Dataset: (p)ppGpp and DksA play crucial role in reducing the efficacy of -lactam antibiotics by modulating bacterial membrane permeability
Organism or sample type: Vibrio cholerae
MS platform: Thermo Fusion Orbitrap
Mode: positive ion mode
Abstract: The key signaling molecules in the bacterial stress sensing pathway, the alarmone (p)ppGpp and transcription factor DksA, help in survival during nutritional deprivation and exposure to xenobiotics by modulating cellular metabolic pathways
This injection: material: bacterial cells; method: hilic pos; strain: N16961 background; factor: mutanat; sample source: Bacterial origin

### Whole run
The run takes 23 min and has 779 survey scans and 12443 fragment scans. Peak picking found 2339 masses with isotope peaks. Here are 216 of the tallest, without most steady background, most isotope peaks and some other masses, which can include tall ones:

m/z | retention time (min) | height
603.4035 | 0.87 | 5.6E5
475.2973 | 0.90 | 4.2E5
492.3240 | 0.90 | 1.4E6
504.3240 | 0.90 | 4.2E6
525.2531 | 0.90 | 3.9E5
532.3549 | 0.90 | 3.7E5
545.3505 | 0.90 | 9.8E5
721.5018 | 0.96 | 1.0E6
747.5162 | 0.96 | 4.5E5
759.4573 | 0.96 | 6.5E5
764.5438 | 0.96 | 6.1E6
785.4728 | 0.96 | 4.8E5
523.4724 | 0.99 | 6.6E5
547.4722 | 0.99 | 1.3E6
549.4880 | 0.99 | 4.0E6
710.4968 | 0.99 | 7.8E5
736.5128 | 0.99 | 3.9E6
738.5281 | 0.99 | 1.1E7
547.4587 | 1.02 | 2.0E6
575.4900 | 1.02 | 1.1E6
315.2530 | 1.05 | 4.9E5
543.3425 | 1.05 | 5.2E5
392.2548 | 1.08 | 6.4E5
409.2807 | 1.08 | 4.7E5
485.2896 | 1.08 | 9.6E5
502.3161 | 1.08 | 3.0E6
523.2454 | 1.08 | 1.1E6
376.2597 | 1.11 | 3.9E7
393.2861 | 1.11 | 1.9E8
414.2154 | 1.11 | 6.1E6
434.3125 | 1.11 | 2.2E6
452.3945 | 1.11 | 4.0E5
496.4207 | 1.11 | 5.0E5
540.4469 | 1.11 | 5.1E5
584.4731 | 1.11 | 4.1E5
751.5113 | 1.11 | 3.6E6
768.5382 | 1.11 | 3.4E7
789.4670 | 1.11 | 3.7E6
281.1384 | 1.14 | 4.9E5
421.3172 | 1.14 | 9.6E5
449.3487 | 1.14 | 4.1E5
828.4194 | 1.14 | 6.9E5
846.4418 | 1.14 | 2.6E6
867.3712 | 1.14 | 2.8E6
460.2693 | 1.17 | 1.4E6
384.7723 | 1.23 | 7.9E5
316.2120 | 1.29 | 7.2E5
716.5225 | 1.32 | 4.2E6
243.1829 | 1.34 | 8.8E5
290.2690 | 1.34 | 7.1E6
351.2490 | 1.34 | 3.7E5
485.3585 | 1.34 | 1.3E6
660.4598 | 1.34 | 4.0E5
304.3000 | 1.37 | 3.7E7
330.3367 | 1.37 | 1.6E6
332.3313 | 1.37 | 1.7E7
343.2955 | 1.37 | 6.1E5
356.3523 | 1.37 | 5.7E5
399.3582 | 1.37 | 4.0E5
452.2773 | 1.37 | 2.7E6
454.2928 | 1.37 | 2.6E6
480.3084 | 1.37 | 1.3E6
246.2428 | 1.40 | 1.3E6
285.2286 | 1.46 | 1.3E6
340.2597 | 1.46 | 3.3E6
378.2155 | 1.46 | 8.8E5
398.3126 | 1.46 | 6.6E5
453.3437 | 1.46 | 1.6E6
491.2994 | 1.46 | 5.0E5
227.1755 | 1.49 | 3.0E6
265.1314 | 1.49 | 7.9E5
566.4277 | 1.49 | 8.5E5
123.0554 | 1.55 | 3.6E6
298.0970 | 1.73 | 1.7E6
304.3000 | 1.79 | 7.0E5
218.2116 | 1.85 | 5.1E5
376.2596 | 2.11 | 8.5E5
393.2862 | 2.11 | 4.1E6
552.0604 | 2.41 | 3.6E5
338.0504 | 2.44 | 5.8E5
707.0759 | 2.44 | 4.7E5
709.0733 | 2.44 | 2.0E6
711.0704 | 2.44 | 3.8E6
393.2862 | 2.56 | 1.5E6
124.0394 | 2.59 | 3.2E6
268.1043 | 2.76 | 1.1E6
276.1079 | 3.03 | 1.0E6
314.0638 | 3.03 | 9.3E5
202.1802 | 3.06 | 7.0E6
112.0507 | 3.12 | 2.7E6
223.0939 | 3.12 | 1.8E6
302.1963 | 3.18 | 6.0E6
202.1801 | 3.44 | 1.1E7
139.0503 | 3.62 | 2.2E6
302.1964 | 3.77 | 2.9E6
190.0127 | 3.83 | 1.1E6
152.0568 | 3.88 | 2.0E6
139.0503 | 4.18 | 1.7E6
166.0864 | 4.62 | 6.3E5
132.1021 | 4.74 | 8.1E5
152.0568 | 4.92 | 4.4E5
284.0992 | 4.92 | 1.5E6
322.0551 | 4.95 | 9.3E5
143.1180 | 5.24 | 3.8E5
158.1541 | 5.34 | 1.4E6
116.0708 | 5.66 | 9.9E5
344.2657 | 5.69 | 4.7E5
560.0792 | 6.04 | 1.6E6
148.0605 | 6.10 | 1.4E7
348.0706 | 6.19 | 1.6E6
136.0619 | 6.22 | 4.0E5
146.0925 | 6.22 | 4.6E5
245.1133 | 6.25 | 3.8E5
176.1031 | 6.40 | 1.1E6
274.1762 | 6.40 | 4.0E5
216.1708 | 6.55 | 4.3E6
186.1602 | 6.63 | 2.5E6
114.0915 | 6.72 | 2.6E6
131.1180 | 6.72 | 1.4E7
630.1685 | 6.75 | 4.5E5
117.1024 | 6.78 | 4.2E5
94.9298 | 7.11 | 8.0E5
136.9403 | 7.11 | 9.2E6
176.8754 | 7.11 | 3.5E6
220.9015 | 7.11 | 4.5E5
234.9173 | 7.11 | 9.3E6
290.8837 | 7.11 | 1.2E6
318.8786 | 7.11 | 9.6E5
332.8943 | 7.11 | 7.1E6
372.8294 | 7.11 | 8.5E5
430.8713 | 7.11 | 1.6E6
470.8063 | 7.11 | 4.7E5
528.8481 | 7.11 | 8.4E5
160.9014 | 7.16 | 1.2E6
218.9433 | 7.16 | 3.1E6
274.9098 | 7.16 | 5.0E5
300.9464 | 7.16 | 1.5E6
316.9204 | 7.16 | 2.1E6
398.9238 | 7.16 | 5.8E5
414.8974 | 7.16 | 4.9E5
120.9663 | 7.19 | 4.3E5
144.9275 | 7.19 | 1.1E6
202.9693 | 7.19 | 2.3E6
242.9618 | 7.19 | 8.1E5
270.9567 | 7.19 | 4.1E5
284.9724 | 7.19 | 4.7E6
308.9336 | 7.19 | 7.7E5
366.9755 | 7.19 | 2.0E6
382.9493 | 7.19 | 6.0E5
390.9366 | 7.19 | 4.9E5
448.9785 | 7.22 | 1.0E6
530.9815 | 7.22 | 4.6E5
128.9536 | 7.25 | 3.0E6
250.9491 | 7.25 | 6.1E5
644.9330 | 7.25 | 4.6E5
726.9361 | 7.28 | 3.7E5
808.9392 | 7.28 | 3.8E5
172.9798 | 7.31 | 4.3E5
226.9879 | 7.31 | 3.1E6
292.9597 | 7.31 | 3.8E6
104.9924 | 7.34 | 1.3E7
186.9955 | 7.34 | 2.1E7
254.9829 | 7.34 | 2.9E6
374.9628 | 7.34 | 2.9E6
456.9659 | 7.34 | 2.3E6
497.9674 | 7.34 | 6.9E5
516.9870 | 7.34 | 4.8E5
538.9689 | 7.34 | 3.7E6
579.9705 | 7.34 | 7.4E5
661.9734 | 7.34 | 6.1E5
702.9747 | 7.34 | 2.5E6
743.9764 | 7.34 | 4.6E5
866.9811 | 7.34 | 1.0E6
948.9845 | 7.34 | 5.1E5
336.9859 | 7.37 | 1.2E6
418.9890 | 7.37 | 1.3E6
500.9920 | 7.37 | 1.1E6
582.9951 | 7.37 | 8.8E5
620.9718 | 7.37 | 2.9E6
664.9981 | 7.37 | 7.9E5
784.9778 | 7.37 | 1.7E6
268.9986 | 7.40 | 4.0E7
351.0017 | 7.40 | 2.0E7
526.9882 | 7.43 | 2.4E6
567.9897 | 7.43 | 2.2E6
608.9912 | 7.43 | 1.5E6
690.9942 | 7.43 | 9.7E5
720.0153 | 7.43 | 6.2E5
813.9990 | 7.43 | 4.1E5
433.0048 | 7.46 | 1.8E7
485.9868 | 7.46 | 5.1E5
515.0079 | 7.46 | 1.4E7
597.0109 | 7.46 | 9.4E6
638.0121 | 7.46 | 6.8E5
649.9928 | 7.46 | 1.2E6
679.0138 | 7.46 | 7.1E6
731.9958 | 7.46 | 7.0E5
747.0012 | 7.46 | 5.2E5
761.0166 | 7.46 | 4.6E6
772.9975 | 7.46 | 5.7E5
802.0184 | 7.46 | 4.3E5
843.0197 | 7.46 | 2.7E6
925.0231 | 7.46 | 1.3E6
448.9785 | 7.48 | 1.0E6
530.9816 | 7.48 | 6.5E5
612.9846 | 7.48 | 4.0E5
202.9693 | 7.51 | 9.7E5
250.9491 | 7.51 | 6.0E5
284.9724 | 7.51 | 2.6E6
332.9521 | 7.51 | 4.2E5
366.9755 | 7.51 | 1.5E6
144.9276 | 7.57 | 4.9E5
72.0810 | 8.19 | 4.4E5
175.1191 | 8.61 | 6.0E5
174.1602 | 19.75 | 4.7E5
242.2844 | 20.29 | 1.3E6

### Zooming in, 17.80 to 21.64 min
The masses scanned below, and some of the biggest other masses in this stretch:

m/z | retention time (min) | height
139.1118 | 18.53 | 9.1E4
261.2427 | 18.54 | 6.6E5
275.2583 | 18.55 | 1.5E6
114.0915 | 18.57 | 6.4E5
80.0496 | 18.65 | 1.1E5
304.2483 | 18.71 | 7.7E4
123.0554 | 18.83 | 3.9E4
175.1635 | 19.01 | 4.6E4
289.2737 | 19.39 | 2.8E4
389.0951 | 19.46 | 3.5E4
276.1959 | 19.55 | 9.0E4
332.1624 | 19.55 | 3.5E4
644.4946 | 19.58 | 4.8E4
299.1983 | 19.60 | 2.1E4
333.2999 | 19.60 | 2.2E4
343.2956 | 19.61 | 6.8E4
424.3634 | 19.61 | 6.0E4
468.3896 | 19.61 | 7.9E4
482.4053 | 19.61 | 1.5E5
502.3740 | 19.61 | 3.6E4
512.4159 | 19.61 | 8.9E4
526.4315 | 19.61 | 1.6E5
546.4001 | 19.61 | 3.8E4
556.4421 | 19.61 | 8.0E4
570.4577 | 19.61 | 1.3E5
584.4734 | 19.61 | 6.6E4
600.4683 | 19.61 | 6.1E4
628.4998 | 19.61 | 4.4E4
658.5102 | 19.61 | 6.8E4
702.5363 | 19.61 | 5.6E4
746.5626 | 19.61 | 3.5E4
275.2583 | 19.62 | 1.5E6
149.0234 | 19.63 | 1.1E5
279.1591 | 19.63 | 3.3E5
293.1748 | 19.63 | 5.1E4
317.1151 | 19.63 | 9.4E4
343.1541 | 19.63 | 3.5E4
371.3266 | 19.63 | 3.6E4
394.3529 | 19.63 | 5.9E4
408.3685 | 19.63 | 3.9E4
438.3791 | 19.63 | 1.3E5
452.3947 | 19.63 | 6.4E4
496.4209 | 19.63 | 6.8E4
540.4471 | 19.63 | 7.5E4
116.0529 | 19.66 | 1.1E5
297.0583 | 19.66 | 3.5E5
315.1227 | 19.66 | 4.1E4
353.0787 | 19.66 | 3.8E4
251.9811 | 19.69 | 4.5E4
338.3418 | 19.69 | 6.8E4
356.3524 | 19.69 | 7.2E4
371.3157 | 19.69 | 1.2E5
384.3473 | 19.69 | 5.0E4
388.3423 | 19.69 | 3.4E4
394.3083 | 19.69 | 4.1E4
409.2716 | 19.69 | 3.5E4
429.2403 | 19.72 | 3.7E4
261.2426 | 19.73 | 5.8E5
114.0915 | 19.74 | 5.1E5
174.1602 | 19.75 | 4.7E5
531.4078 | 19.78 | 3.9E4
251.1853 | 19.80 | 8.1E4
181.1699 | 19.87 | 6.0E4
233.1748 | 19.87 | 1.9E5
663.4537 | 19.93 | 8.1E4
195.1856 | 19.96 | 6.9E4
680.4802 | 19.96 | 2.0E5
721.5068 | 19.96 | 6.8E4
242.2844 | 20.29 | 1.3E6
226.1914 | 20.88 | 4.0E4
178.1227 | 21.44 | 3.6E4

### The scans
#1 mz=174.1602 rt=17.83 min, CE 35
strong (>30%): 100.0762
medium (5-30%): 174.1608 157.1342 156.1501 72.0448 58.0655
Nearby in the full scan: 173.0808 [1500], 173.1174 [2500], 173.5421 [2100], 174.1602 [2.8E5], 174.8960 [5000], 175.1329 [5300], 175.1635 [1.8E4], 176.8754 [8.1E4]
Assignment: Tentatively N-[3-(3-aminopropylamino)propyl]acetamide, CC(=O)NCCCNCCCN (C8H19N3O, [M+H]+). Likely class: Carboxylic acids and derivatives.
Possible structures for C8H19N3O [M+H]+ (probability):
- N-[3-(3-aminopropylamino)propyl]acetamide, CC(=O)NCCCNCCCN (0.52)
- other (0.48)
Peak formulas, by exact mass:
- 174.1608 precursor
- 157.1342 C8H17N2O+ (NH3 lost)
- 156.1501 C8H18N3+ (H2O lost)
- 100.0762 C5H10NO+ (C3H10N2 lost)
- 72.0448 C3H6NO+
- 58.0655 C3H8N+

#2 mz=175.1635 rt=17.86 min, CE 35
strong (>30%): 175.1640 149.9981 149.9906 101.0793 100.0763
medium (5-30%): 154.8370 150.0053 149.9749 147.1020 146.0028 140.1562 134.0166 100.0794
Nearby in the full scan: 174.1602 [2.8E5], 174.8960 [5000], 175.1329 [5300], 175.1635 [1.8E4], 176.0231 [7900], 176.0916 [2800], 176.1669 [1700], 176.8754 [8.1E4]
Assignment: Composition C8H20N3O+; not identified further. What was isolated is the M+1 isotope of that ion.

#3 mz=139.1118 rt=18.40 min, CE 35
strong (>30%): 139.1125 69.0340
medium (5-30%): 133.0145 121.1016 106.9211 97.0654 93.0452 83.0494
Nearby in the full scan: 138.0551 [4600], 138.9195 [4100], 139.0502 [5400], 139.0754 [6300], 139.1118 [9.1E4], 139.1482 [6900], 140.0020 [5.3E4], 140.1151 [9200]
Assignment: Composition C9H15O+; not identified further.
Peak formulas, by exact mass:
- 139.1125 precursor
- 121.1016 C9H13+ (H2O lost)
- 97.0654 C6H9O+ (C3H6 lost)
- 83.0494 C5H7O+ (C4H8 lost)
- 69.0340 C4H5O+ (C5H10 lost)

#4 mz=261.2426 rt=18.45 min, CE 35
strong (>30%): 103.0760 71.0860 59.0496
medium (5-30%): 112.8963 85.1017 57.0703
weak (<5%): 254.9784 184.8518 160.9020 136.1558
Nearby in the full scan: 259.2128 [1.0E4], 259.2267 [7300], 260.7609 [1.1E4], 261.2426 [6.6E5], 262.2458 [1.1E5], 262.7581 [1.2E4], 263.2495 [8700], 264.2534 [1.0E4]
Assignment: Likely formula C15H32O3 ([M+H]+, ion C15H33O3+). Likely class: Organooxygen compounds.
Possible structures for C15H32O3 [M+H]+ (probability):
- 1-[2-(2-methoxyethoxy)ethoxy]decane, CCCCCCCCCCOCCOCCOC (0.45)
- other (0.55)
Peak formulas, by exact mass:
- 103.0760 C5H11O2+
- 85.1017 C6H13+
- 71.0860 C5H11+
- 59.0496 C3H7O+
- 57.0703 C4H9+

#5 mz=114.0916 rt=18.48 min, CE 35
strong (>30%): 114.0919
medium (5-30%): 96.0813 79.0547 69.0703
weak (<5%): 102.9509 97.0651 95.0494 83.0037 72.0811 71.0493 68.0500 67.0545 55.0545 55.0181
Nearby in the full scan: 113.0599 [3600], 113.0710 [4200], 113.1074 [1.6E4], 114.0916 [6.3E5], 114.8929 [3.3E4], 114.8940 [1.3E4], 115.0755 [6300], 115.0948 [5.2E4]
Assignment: Composition C6H12NO+; not identified further.
Peak formulas, by exact mass:
- 114.0919 precursor
- 97.0651 C6H9O+ (NH3 lost)
- 96.0813 C6H10N+ (H2O lost)
- 79.0547 C6H7+ (H2O + NH3 lost)
- 72.0811 C4H10N+ (C2H2O lost)
- 71.0493 C4H7O+ (C2H5N lost)
- 69.0703 C5H9+ (CH3NO lost)
- 68.0500 C4H6N+ (C2H6O lost)
- 67.0545 C5H7+ (CH5NO lost)
- 55.0545 C4H7+ (C2H5NO lost)
- 55.0181 C3H3O+ (C3H9N lost)

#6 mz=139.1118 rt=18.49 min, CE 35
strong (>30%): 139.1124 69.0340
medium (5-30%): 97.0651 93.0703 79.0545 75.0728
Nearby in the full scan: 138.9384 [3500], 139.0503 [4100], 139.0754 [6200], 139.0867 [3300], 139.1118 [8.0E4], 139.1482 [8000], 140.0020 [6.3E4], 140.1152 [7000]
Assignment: Composition C9H15O+; not identified further. Likely class: Organooxygen compounds.
Peak formulas, by exact mass:
- 139.1124 precursor
- 97.0651 C6H9O+ (C3H6 lost)
- 93.0703 C7H9+ (C2H6O lost)
- 79.0545 C6H7+ (C3H8O lost)
- 69.0340 C4H5O+ (C5H10 lost)

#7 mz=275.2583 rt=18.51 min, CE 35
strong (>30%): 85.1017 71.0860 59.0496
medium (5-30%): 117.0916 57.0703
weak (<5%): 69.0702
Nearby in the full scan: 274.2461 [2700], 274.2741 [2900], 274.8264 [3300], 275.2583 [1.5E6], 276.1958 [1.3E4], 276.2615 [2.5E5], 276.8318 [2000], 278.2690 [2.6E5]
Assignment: Likely formula C16H34O3 ([M+H]+, ion C16H35O3+).
Possible structures for C16H34O3 [M+H]+ (probability):
- 1-(1-decoxypropan-2-yloxy)propan-2-ol, CCCCCCCCCCOCC(C)OCC(C)O (0.11)
- CC(C)CCCC(C)CCOCC(C)OCC(C)O (in silico) (0.08)
- other (0.81)
Peak formulas, by exact mass:
- 117.0916 C6H13O2+
- 85.1017 C6H13+
- 71.0860 C5H11+
- 69.0702 C5H9+
- 59.0496 C3H7O+
- 57.0703 C4H9+

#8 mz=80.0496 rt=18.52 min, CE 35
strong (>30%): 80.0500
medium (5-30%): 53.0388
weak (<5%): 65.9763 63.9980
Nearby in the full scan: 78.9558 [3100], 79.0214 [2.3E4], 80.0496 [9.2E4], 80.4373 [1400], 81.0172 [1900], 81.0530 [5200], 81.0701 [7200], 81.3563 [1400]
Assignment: Composition C5H6N+; not identified further. Possibly formed in the source.
Peak formulas, by exact mass:
- 80.0500 precursor
- 53.0388 C4H5+ (HCN lost)

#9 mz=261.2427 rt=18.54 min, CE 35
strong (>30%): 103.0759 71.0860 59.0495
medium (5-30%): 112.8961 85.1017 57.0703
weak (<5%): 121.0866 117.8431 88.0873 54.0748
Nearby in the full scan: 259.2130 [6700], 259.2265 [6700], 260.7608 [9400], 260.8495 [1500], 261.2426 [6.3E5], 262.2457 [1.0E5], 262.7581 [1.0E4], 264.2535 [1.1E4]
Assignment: Likely formula C15H32O3 ([M+H]+, ion C15H33O3+).
Possible structures for C15H32O3 [M+H]+ (probability):
- 1-[2-(2-methoxyethoxy)ethoxy]decane, CCCCCCCCCCOCCOCCOC (0.45)
- other (0.55)
Peak formulas, by exact mass:
- 103.0759 C5H11O2+
- 85.1017 C6H13+
- 71.0860 C5H11+
- 59.0495 C3H7O+
- 57.0703 C4H9+

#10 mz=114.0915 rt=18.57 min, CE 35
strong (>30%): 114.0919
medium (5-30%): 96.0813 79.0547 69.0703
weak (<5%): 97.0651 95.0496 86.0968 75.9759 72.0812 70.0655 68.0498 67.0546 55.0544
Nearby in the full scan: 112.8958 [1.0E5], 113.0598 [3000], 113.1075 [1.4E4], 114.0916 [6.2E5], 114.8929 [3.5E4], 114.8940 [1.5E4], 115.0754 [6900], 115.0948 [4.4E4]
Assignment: Composition C6H12NO+; not identified further.
Peak formulas, by exact mass:
- 114.0919 precursor
- 97.0651 C6H9O+ (NH3 lost)
- 96.0813 C6H10N+ (H2O lost)
- 86.0968 C5H12N+ (CO lost)
- 79.0547 C6H7+ (H2O + NH3 lost)
- 72.0812 C4H10N+ (C2H2O lost)
- 70.0655 C4H8N+ (C2H4O lost)
- 69.0703 C5H9+ (CH3NO lost)
- 68.0498 C4H6N+ (C2H6O lost)
- 67.0546 C5H7+ (CH5NO lost)
- 55.0544 C4H7+ (C2H5NO lost)

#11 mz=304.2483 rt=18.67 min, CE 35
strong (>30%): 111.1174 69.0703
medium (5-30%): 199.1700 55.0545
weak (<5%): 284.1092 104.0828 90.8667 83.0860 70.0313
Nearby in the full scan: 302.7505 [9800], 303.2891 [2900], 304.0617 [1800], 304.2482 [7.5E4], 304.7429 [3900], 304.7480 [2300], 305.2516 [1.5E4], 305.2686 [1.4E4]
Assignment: [M+NH4]+ of C16H30O4, probably 2,2,4-Trimethyl-1,3-pentadienol diisobutyrate, CC(C)C(=O)OCC(C)(C)C(OC(=O)C(C)C)C(C)C. Likely class: Carboxylic acids and derivatives.
Possible structures for C16H30O4 [M+NH4]+ (probability):
- 2,2,4-Trimethyl-1,3-pentadienol diisobutyrate, CC(C)C(=O)OCC(C)(C)C(OC(=O)C(C)C)C(C)C (0.70)
- other (0.30)
Peak formulas, by exact mass:
- 199.1700 C12H23O2+
- 111.1174 C8H15+
- 83.0860 C6H11+
- 69.0703 C5H9+
- 55.0545 C4H7+

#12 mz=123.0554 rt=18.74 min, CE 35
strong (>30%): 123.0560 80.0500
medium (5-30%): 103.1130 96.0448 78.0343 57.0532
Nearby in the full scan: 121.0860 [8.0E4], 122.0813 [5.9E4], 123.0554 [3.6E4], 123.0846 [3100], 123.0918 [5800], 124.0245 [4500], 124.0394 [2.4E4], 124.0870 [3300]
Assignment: Likely formula C6H6N2O ([M+H]+, ion C6H7N2O+).
Possible structures for C6H6N2O [M+H]+ (probability):
- Nicotinamide, NC(=O)c1cccnc1 (0.49)
- Isonicotinamide, NC(=O)c1ccncc1 (0.18)
- other (0.33)
Peak formulas, by exact mass:
- 123.0560 precursor
- 96.0448 C5H6NO+ (HCN lost)
- 80.0500 C5H6N+ (HNCO lost)
- 78.0343 C5H4N+ (CH3NO lost)

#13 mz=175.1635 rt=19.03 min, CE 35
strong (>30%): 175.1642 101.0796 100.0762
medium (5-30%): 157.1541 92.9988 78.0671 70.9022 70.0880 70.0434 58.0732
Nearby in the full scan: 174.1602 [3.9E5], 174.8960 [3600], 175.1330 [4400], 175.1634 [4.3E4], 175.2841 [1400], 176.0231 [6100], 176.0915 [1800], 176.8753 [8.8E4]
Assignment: Composition C8H20N3O+; not identified further. What was isolated is the M+1 isotope of that ion.

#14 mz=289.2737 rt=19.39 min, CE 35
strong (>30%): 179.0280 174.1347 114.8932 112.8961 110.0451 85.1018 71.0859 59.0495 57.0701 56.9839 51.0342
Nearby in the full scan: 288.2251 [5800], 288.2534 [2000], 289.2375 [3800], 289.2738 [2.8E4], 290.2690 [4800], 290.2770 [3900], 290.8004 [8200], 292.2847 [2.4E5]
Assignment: Best ion formula, uncertain: C17H37O3+. Much of the strong signal is not assigned to this ion.

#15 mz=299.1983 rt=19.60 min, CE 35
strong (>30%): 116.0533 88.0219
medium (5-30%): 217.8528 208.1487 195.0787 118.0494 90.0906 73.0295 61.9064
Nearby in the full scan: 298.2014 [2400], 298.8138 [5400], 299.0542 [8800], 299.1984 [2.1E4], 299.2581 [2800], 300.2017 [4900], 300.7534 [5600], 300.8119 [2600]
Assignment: Composition C15H32KO3+; not identified further. This ion alone may not settle the call. Much of the strong signal is not assigned to this ion.

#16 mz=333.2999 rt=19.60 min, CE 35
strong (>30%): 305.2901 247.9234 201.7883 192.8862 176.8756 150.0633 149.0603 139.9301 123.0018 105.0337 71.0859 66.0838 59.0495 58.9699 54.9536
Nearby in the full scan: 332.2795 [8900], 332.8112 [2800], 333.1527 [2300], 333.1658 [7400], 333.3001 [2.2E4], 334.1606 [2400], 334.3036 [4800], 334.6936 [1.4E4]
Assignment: Composition C19H41O4+; not identified further. This scan alone may not settle the call. Much of the strong signal is not assigned to this ion.

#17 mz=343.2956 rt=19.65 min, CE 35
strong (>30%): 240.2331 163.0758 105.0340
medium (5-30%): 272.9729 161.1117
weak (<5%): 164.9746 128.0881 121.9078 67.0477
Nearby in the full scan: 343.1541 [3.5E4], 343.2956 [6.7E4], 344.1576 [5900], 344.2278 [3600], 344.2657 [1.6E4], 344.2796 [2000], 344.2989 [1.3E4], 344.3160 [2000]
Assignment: Composition C19H39N2O3+; not identified further.
Peak formulas, by exact mass:
- 240.2331 C15H30NO+
- 163.0758 C10H11O2+
- 105.0340 C7H5O+

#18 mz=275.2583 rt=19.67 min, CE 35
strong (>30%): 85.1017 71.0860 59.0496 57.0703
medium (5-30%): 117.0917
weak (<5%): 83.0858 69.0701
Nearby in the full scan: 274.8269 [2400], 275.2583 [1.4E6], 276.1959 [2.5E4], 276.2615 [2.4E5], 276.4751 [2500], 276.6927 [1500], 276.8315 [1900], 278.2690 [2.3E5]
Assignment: Likely formula C16H34O3 ([M+H]+, ion C16H35O3+).
Possible structures for C16H34O3 [M+H]+ (probability):
- 1-(1-decoxypropan-2-yloxy)propan-2-ol, CCCCCCCCCCOCC(C)OCC(C)O (0.11)
- CC(C)CCCC(C)CCOCC(C)OCC(C)O (in silico) (0.08)
- other (0.81)
Peak formulas, by exact mass:
- 117.0917 C6H13O2+
- 85.1017 C6H13+
- 71.0860 C5H11+
- 69.0701 C5H9+
- 59.0496 C3H7O+
- 57.0703 C4H9+

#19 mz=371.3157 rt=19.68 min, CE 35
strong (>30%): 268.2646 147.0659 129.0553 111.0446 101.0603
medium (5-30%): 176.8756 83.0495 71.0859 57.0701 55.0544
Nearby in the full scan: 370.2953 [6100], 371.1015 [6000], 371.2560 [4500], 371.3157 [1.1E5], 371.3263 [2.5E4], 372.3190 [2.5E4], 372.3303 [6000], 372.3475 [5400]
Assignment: [M+H]+, C22H42O4, C(OC(=O)CCCCC(=O)OCC(CC)CCCC)C(CC)CCCC, Di(2-ethylhexyl) adipate [level 2].
Peak formulas, by exact mass:
- 147.0659 C6H11O4+
- 129.0553 C6H9O3+
- 111.0446 C6H7O2+
- 101.0603 C5H9O2+
- 83.0495 C5H7O+
- 71.0859 C5H11+
- 57.0701 C4H9+
- 55.0544 C4H7+

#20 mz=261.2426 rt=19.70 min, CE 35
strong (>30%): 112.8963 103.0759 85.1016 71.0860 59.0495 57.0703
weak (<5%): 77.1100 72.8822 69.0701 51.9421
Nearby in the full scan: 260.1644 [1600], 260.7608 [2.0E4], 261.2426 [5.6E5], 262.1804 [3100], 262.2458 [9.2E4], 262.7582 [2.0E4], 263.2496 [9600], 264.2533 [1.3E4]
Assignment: Likely formula C15H32O3 ([M+H]+, ion C15H33O3+). Likely class: Organooxygen compounds.
Possible structures for C15H32O3 [M+H]+ (probability):
- 1-[2-(2-methoxyethoxy)ethoxy]decane, CCCCCCCCCCOCCOCCOC (0.45)
- other (0.55)
Peak formulas, by exact mass:
- 103.0759 C5H11O2+
- 85.1016 C6H13+
- 71.0860 C5H11+
- 69.0701 C5H9+
- 59.0495 C3H7O+
- 57.0703 C4H9+

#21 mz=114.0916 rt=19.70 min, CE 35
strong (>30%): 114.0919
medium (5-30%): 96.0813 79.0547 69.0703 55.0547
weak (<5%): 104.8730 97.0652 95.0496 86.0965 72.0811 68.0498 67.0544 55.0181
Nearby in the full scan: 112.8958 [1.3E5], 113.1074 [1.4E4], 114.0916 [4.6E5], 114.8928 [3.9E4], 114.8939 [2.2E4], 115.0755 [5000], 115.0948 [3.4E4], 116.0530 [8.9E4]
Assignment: Composition C6H12NO+; not identified further.
Peak formulas, by exact mass:
- 114.0919 precursor
- 97.0652 C6H9O+ (NH3 lost)
- 96.0813 C6H10N+ (H2O lost)
- 86.0965 C5H12N+ (CO lost)
- 79.0547 C6H7+ (H2O + NH3 lost)
- 72.0811 C4H10N+ (C2H2O lost)
- 69.0703 C5H9+ (CH3NO lost)
- 68.0498 C4H6N+ (C2H6O lost)
- 67.0544 C5H7+ (CH5NO lost)
- 55.0547 C4H7+ (C2H5NO lost)
- 55.0181 C3H3O+ (C3H9N lost)

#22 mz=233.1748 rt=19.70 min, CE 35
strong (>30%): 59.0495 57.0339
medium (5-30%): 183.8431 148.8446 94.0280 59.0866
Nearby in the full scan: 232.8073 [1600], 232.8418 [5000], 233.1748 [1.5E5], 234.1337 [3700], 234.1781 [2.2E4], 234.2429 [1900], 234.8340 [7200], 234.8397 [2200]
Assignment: Composition C12H25O4+; not identified further.
Peak formulas, by exact mass:
- 59.0866 C4H11+
- 59.0495 C3H7O+
- 57.0339 C3H5O+

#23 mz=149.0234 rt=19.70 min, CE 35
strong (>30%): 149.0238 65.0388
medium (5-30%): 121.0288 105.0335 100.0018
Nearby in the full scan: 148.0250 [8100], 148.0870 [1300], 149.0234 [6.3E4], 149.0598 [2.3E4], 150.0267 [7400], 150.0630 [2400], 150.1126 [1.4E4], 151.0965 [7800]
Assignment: Composition C8H5O3+; not identified further.
Peak formulas, by exact mass:
- 149.0238 precursor
- 121.0288 C7H5O2+ (CO lost)
- 105.0335 C7H5O+ (CO2 lost)
- 65.0388 C5H5+ (C3O3 lost)

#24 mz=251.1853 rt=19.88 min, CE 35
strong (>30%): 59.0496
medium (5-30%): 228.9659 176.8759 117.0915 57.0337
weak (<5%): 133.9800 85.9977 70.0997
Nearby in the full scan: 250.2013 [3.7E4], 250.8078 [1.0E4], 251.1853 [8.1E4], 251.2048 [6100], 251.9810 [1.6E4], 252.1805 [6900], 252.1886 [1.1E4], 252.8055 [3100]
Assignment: Tentatively Tetrapropylene glycol, CC(O)COC(C)COC(C)COC(C)CO (C12H26O5, [M+H]+). Likely class: Organooxygen compounds.
Possible structures for C12H26O5 [M+H]+ (probability):
- Tetrapropylene glycol, CC(O)COC(C)COC(C)COC(C)CO (0.53)
- CC(O)COC(C)COCC(C)OCC(C)O (0.06)
- 1-[2-[2-(2-hydroxypropoxy)propoxy]propoxy]propan-2-ol, CC(O)COCC(C)OCC(C)OCC(C)O (0.05)
- CC(O)COCC(C)OC(C)COCC(C)O (0.05)
- 3-[3-[3-(3-hydroxypropoxy)propoxy]propoxy]propan-1-ol, OCCCOCCCOCCCOCCCO (0.05)
- other (0.26)
Peak formulas, by exact mass:
- 117.0915 C6H13O2+
- 59.0496 C3H7O+
- 57.0337 C3H5O+

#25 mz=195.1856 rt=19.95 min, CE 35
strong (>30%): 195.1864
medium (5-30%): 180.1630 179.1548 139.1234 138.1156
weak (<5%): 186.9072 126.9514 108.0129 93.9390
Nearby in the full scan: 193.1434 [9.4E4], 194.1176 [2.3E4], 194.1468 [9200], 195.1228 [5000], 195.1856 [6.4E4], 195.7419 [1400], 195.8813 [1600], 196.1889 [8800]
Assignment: Composition C12H23N2+; not identified further.
Peak formulas, by exact mass:
- 195.1864 precursor
- 179.1548 C11H19N2+ (CH4 lost)
- 139.1234 C8H15N2+ (C4H8 lost)

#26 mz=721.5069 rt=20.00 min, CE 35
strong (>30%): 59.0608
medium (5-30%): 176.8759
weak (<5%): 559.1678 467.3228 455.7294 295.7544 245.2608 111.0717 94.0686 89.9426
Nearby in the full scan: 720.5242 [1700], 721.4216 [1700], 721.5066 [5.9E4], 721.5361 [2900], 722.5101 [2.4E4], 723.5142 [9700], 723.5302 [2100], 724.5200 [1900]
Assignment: Composition C44H70N2O4P+; not identified further. This ion alone may not settle the call.
Peak formulas, by exact mass:
- 59.0608 C2H7N2+

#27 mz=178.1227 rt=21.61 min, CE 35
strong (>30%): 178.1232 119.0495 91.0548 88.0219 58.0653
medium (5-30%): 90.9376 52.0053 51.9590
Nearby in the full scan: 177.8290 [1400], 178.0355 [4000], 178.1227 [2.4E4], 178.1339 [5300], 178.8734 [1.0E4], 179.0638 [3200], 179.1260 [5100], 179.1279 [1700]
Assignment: Composition C11H16NO+; not identified further.
Possible structures for C11H16NO [M]+ (probability):
- trimethyl(phenacyl)azanium, C[N+](C)(C)CC(=O)c1ccccc1 (0.52)
- other (0.48)
Peak formulas, by exact mass:
- 178.1232 precursor
- 119.0495 C8H7O+ (C3H9N lost)
- 91.0548 C7H7+ (C4H9NO lost)
- 58.0653 C3H8N+

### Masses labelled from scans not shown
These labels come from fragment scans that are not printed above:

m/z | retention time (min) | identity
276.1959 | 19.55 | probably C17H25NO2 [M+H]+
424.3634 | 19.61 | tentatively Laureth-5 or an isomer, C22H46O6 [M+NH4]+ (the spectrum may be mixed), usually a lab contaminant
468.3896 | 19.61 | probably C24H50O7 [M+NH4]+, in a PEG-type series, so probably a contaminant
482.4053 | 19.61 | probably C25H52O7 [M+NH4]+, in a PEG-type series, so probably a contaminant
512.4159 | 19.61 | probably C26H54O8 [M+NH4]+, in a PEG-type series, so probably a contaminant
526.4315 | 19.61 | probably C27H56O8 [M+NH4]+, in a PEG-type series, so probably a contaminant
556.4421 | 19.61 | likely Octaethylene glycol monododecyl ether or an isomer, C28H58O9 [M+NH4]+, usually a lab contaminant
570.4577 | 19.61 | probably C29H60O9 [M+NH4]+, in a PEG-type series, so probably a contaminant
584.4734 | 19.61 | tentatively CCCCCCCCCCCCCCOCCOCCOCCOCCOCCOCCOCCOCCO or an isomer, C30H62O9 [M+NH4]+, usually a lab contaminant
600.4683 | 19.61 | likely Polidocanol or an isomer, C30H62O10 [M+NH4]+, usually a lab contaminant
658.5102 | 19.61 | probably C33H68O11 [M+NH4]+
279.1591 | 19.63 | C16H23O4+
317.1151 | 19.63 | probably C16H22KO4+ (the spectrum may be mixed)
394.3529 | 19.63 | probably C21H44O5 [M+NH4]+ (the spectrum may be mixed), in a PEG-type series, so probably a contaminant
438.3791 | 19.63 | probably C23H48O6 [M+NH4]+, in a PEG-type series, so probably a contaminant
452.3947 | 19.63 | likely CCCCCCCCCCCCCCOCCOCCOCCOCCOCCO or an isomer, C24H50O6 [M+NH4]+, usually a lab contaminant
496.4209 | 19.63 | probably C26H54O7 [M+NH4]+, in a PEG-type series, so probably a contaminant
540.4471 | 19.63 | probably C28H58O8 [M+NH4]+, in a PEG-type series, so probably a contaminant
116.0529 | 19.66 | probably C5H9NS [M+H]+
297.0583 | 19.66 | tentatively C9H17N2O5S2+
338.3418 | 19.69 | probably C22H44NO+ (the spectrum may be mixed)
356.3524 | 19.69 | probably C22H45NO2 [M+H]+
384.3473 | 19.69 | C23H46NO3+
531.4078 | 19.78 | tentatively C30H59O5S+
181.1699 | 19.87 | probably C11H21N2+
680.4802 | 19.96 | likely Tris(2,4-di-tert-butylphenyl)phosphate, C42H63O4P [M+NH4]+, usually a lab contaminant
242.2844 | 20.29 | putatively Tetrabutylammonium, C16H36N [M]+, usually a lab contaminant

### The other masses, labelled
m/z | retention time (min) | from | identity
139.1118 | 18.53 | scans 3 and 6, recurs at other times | C9H15O+ (perhaps background, or a peak's tail)
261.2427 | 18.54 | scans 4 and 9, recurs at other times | probably C15H32O3 [M+H]+ (perhaps background, or a peak's tail)
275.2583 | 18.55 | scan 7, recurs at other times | probably C16H34O3 [M+H]+ (perhaps background, or a peak's tail)
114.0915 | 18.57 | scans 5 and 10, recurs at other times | C6H12NO+ (perhaps background, or a peak's tail)
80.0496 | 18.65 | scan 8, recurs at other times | C5H6N+ (perhaps background, or a peak's tail)
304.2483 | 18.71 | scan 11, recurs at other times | likely 2,2,4-Trimethyl-1,3-pentadienol diisobutyrate, C16H30O4 [M+NH4]+, usually a lab contaminant (perhaps background, or a peak's tail)
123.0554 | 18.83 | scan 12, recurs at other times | probably C6H6N2O [M+H]+ (perhaps background, or a peak's tail)
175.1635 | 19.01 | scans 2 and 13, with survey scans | probably an isotope peak of 174.1602
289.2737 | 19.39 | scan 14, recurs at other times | tentatively C17H37O3+ (the spectrum may be mixed) (perhaps background, or a peak's tail)
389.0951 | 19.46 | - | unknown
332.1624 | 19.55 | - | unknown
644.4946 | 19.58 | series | probably a PEG-type polymer or detergent, in a series with steps of C2H4O
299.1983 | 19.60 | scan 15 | probably C15H32KO3+ (the spectrum may be mixed)
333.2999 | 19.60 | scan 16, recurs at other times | probably C19H41O4+ (the spectrum may be mixed) (perhaps background, or a peak's tail)
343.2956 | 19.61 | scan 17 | C19H39N2O3+
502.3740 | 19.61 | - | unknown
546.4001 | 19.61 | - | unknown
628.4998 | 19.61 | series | probably a PEG-type polymer or detergent, in a series with steps of C2H4O
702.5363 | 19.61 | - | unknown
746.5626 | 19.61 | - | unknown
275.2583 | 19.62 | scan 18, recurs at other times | probably C16H34O3 [M+H]+ (perhaps background, or a peak's tail)
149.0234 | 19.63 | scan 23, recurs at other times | C8H5O3+ (perhaps background, or a peak's tail)
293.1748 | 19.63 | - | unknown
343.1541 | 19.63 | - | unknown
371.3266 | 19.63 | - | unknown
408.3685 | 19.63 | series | probably a PEG-type polymer or detergent, in a series with steps of C2H4O
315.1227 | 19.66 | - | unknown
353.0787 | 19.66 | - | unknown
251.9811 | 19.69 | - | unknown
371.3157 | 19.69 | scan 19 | putatively Di(2-ethylhexyl) adipate, C22H42O4 [M+H]+, usually a lab contaminant
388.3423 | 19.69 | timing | probably [M+NH4]+ of the molecule that gives 371.3157 (putatively Di(2-ethylhexyl) adipate), usually a lab contaminant
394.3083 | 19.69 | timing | probably [M+K]+ of the molecule that gives 356.3524 (C22H45NO2)
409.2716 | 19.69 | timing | probably [M+K]+ of the molecule that gives 371.3157 (putatively Di(2-ethylhexyl) adipate), usually a lab contaminant
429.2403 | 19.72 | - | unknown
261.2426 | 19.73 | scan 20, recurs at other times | probably C15H32O3 [M+H]+ (perhaps background, or a peak's tail)
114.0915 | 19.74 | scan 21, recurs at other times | C6H12NO+ (perhaps background, or a peak's tail)
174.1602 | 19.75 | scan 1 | tentatively N-[3-(3-aminopropylamino)propyl]acetamide, C8H19N3O [M+H]+
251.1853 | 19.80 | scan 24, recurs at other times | tentatively Tetrapropylene glycol, C12H26O5 [M+H]+, usually a lab contaminant (perhaps background, or a peak's tail)
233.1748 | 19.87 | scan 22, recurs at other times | C12H25O4+ (perhaps background, or a peak's tail)
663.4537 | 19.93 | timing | probably [M+H]+ of the molecule that gives 680.4802 (likely Tris(2,4-di-tert-butylphenyl)phosphate), usually a lab contaminant
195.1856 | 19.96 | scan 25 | C12H23N2+
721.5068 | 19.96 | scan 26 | probably C44H70N2O4P+
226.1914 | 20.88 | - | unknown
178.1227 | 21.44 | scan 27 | C11H16NO+

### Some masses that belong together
- At 19.69 min, 3 masses probably come from one molecule, putatively Di(2-ethylhexyl) adipate (C22H42O4), usually a lab contaminant: 371.3157 [M+H]+, 388.3423 [M+NH4]+ and 409.2716 [M+K]+.
- At 19.69 min, 2 masses probably come from one molecule, C22H45NO2: 356.3524 [M+H]+ and 394.3083 [M+K]+.
- At 19.96 min, 2 masses probably come from one molecule, likely Tris(2,4-di-tert-butylphenyl)phosphate (C42H63O4P), usually a lab contaminant: 680.4802 [M+NH4]+ and 663.4537 [M+H]+.